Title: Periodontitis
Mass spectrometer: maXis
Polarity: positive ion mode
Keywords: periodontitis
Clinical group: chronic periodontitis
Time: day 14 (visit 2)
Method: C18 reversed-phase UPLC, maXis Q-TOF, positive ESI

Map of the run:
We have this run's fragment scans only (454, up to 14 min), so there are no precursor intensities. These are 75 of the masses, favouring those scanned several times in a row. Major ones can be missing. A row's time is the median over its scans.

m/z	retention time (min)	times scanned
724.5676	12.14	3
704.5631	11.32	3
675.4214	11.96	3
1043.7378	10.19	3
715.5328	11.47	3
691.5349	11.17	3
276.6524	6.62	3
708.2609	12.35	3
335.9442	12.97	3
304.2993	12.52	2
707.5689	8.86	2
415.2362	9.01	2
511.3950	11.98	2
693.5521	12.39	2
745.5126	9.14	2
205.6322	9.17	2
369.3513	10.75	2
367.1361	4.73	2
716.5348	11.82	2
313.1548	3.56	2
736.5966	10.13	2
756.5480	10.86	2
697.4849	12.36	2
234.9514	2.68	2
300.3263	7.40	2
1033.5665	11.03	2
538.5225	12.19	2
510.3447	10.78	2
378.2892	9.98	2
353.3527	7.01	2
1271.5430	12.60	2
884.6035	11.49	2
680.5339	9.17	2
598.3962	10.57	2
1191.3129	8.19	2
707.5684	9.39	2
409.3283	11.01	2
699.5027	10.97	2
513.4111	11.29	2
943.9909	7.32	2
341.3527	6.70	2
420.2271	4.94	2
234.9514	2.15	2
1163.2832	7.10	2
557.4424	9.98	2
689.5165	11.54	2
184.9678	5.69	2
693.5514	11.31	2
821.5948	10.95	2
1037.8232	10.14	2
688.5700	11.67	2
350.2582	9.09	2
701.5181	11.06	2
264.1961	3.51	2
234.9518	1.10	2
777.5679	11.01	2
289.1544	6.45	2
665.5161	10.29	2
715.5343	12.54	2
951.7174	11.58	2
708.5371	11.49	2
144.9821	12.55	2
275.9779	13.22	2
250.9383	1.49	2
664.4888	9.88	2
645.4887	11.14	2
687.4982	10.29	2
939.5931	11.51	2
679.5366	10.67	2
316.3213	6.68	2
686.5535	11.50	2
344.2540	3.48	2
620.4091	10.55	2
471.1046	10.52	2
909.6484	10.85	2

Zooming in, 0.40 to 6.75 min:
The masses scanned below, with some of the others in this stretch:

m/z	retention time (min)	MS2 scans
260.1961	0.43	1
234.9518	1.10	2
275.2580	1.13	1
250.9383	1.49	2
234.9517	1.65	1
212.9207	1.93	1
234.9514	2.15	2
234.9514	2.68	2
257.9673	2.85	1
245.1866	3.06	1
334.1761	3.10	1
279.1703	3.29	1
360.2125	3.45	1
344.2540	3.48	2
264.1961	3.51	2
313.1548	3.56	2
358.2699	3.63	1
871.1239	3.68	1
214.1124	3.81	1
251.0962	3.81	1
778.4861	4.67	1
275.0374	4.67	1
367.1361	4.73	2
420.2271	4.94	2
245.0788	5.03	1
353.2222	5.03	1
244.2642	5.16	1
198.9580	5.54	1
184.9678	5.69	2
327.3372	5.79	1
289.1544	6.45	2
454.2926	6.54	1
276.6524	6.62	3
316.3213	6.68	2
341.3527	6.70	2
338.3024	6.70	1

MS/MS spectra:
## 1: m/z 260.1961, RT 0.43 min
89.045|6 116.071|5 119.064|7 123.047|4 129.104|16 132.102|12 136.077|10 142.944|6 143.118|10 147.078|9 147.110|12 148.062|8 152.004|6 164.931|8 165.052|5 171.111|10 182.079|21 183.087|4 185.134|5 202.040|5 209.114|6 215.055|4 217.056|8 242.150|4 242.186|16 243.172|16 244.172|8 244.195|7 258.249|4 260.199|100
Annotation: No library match. No confident formula. Neutral losses: H2O to 242.186.

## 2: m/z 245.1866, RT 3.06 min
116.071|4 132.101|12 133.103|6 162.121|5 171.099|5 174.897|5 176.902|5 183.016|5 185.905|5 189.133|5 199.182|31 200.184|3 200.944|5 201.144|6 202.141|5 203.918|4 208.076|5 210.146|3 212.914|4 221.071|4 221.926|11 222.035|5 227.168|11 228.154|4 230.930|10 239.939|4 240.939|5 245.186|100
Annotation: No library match. No confident formula. Neutral losses: CH2O2 to 199.182.

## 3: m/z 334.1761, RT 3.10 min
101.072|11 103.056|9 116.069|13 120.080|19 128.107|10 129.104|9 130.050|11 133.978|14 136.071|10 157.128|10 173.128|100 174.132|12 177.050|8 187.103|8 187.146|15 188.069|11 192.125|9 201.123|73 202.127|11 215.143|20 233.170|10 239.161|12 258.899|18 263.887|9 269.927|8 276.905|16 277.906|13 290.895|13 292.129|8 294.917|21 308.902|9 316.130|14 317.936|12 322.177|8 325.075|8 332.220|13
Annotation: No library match. Candidate ion formulas, none certain: C17H24N3O4+, score 0.19.

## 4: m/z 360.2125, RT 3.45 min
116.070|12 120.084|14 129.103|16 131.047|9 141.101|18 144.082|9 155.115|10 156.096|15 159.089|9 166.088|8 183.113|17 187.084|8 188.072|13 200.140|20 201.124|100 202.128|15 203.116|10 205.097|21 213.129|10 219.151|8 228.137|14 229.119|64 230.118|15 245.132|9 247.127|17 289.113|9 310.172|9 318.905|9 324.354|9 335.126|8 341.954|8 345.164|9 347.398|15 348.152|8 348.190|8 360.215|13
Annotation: Ion formula probably C16H30N3O6+. This spectrum alone may not be enough to confirm it. Confidence 0.59.
Peak formulas, by exact mass:
- m/z 116.070 C5H10NO2+
- m/z 129.103 C6H13N2O+
- m/z 141.101 C7H13N2O+
- m/z 144.082 C10H10N+
- m/z 166.088 C9H12NO2+ (loss of C7H18N2O4)
- m/z 183.113 C9H15N2O2+ (loss of C7H15NO4)
- m/z 188.072 C11H10NO2+
- m/z 200.140 C9H18N3O2+ (loss of C7H12O4)
- m/z 201.124 C9H17N2O3+ (loss of C7H13NO3)
- m/z 213.129 C15H17O+
- m/z 219.151 C13H19N2O+
- m/z 228.137 C15H18NO+
- m/z 229.119 C10H17N2O4+ (loss of C6H13NO2)
- m/z 230.118 C14H16NO2+
- m/z 247.127 C10H19N2O5+ (loss of C6H11NO)
- m/z 360.215 C16H30N3O6+ (precursor)
Ranked candidates for C16H29N3O6 [M+H]+:
- Asp-Ile-Ile, CCC(C)C(NC(=O)C(NC(=O)C(N)CC(=O)O)C(C)CC)C(=O)O 6%
- Asp-Leu-Ile, CCC(C)C(NC(=O)C(CC(C)C)NC(=O)C(N)CC(=O)O)C(=O)O 4%
- Asp-Leu-Leu, CC(C)CC(NC(=O)C(CC(C)C)NC(=O)C(N)CC(=O)O)C(=O)O 4%
- Asp-Ile-Leu, CCC(C)C(NC(=O)C(N)CC(=O)O)C(=O)NC(CC(C)C)C(=O)O 4%
- other 82%

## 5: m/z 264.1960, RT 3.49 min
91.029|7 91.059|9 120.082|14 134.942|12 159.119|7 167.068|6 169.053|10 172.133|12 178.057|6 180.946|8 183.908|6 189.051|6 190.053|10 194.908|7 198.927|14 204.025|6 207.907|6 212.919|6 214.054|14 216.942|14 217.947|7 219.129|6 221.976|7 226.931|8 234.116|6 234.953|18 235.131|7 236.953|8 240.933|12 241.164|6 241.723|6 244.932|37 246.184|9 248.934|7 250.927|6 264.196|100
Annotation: Ion formula probably C16H26NO2+. Some main peaks are unassigned, so the spectrum may be mixed.

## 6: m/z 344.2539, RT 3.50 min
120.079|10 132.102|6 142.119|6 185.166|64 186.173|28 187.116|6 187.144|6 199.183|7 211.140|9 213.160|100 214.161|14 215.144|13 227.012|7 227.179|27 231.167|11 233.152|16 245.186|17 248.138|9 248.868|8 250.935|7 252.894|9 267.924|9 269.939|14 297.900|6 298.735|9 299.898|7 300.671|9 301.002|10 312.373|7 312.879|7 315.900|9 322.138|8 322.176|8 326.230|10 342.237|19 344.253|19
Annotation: C17H34N3O4+; most likely C17H33N3O4 as [M+H]+. No structure assigned. A better scan would help confirm this. Confidence 0.78.
Peak formulas, by exact mass:
- m/z 120.079 C8H10N+
- m/z 132.102 C6H14NO2+
- m/z 185.166 C10H21N2O+ (loss of C7H13NO3)
- m/z 187.144 C9H19N2O2+ (loss of C8H15NO2)
- m/z 199.183 C11H23N2O+ (loss of C6H11NO3)
- m/z 213.160 C11H21N2O2+ (loss of C6H13NO2)
- m/z 215.144 C15H19O+
- m/z 245.186 C12H25N2O3+ (loss of C5H9NO)
- m/z 344.253 C17H34N3O4+ (precursor)
Ranked candidates for C17H33N3O4 [M+H]+:
- Val-Ile-Ile, CCC(C)C(NC(=O)C(NC(=O)C(N)C(C)C)C(C)CC)C(=O)O 27%
- Val-Ile-Leu, CCC(C)C(NC(=O)C(N)C(C)C)C(=O)NC(CC(C)C)C(=O)O 5%
- Val-Leu-Ile, CCC(C)C(NC(=O)C(CC(C)C)NC(=O)C(N)C(C)C)C(=O)O 4%
- Ile-Val-Ile, CCC(C)C(N)C(=O)NC(C(=O)NC(C(=O)O)C(C)CC)C(C)C 3%
- Ile-Val-Leu, CCC(C)C(N)C(=O)NC(C(=O)NC(CC(C)C)C(=O)O)C(C)C 3%
- other 58%

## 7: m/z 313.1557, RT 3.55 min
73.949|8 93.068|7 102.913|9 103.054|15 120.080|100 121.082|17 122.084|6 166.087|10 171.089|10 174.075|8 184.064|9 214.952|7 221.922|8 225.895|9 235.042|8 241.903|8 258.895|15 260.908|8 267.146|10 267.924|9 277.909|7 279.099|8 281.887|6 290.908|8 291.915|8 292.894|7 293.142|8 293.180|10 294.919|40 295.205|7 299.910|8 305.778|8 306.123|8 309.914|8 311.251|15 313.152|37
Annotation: C18H21N2O3+; most likely C18H20N2O3 as [M+H]+. No structure assigned. Confidence 0.92. Likely class: Carboxylic acids and derivatives.
Peak formulas, by exact mass:
- m/z 93.068 C2H9N2O2+
- m/z 103.054 C8H7+
- m/z 120.080 C8H10N+ (loss of C10H11NO3)
- m/z 166.087 C9H12NO2+ (loss of C9H9NO)
- m/z 313.152 C18H21N2O3+ (precursor)
Ranked candidates for C18H20N2O3 [M+H]+:
- Phe-Phe, NC(Cc1ccccc1)C(=O)NC(Cc1ccccc1)C(=O)O 35%
- Cc1ccc(NC(=O)NC(Cc2ccccc2)C(=O)O)cc1C 6%
- other 59%

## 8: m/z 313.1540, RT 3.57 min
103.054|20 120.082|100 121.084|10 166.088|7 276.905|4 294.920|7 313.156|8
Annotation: Likely Phe-Phe, NC(Cc1ccccc1)C(=O)NC(Cc1ccccc1)C(=O)O or a close isomer (C18H20N2O3, [M+H]+). Confidence 0.85. Likely class: Carboxylic acids and derivatives.
Peak formulas, by exact mass:
- m/z 103.054 C8H7+
- m/z 120.082 C8H10N+ (loss of C10H11NO3)
- m/z 166.088 C9H12NO2+ (loss of C9H9NO)
- m/z 313.156 C18H21N2O3+ (precursor)

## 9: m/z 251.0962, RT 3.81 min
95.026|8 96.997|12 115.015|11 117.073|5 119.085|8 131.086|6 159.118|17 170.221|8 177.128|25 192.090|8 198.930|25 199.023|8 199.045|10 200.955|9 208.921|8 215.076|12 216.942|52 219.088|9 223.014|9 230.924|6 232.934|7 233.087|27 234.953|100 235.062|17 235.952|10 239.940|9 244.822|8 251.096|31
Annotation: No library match. No confident formula. Neutral losses: H2O to 233.087, 2 H2O to 215.076.

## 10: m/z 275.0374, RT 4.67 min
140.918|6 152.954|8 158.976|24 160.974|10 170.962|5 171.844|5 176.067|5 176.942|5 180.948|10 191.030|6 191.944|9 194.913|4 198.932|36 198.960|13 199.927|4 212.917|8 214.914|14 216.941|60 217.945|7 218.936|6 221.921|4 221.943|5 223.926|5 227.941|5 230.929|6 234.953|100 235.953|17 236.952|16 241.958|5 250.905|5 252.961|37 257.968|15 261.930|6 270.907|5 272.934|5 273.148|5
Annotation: Reads as inorganic or metal-containing ion. Confidence 0.80.

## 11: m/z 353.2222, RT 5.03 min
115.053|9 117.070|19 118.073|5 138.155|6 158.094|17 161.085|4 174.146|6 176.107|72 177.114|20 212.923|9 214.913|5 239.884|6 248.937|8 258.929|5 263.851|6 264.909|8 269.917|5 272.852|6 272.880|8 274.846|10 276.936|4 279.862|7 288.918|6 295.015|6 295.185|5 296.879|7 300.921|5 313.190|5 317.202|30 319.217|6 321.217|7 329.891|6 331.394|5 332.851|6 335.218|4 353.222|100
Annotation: Ion formula probably C22H29N2O2+. Confidence 0.57.
Peak formulas, by exact mass:
- m/z 115.053 C9H7+
- m/z 117.070 C9H9+
- m/z 176.107 C11H14NO+ (loss of C11H15NO)
- m/z 313.190 C19H25N2O2+ (loss of C3H4)
- m/z 317.202 C22H25N2+ (loss of 2 H2O)
- m/z 353.222 C22H29N2O2+ (precursor)

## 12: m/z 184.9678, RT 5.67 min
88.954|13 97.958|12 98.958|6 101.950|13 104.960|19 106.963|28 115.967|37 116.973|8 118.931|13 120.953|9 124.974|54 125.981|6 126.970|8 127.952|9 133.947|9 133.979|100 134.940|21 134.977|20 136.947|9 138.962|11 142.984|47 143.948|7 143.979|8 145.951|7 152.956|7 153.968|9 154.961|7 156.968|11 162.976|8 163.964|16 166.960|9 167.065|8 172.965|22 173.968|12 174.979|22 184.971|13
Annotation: Reads as inorganic or metal-containing ion. Confidence 0.80.

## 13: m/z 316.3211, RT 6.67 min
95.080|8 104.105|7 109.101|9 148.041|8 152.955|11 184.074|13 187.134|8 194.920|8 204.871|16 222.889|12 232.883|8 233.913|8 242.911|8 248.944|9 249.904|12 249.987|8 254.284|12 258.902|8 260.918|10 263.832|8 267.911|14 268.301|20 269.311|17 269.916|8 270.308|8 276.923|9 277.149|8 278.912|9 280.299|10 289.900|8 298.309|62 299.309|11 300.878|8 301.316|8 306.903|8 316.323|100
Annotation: Ion formula probably C19H42NO2+.

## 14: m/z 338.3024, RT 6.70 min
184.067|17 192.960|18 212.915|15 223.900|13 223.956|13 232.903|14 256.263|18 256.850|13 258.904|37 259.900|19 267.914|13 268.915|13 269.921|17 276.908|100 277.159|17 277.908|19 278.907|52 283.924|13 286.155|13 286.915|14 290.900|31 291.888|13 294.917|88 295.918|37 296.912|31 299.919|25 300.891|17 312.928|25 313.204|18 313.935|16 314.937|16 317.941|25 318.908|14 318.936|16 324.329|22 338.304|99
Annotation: Ion formula probably C19H41NNaO2+. Another ion of the same compound would help confirm this. Some main peaks are unassigned, so the spectrum may be mixed.

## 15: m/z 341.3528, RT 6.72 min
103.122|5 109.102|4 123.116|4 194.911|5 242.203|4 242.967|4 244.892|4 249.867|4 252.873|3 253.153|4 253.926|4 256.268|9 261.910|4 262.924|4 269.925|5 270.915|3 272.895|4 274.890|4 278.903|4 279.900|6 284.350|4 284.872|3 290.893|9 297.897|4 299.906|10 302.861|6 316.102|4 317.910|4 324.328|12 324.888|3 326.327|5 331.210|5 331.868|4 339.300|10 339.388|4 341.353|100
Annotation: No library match. No confident formula. Neutral losses: NH3 to 324.328.

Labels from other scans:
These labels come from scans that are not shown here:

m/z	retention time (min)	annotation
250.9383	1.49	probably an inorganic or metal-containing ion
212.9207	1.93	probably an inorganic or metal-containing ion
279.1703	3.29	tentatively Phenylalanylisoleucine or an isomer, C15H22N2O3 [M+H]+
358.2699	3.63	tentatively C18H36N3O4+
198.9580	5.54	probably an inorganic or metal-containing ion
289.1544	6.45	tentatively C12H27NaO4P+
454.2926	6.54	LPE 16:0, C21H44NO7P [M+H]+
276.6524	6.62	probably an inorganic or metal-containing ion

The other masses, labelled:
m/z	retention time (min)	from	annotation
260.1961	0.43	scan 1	not assigned
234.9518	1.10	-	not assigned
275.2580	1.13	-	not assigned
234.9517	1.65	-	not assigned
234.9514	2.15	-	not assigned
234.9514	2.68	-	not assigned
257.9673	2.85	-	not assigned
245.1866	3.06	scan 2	not assigned
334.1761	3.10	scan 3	not assigned
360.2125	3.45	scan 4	tentatively C16H30N3O6+
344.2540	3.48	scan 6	probably C17H33N3O4 [M+H]+
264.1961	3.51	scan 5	tentatively C16H26NO2+ (the spectrum may be mixed)
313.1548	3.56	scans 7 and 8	likely Phe-Phe or an isomer, C18H20N2O3 [M+H]+
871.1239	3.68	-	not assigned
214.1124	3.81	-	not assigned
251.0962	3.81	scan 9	not assigned
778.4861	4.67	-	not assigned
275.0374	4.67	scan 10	probably an inorganic or metal-containing ion
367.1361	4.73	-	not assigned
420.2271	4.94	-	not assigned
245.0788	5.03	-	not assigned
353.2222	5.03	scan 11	tentatively C22H29N2O2+
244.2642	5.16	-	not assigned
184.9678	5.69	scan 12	probably an inorganic or metal-containing ion
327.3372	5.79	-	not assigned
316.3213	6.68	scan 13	tentatively C19H42NO2+
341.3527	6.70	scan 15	not assigned
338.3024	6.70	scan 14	tentatively C19H41NNaO2+ (the spectrum may be mixed)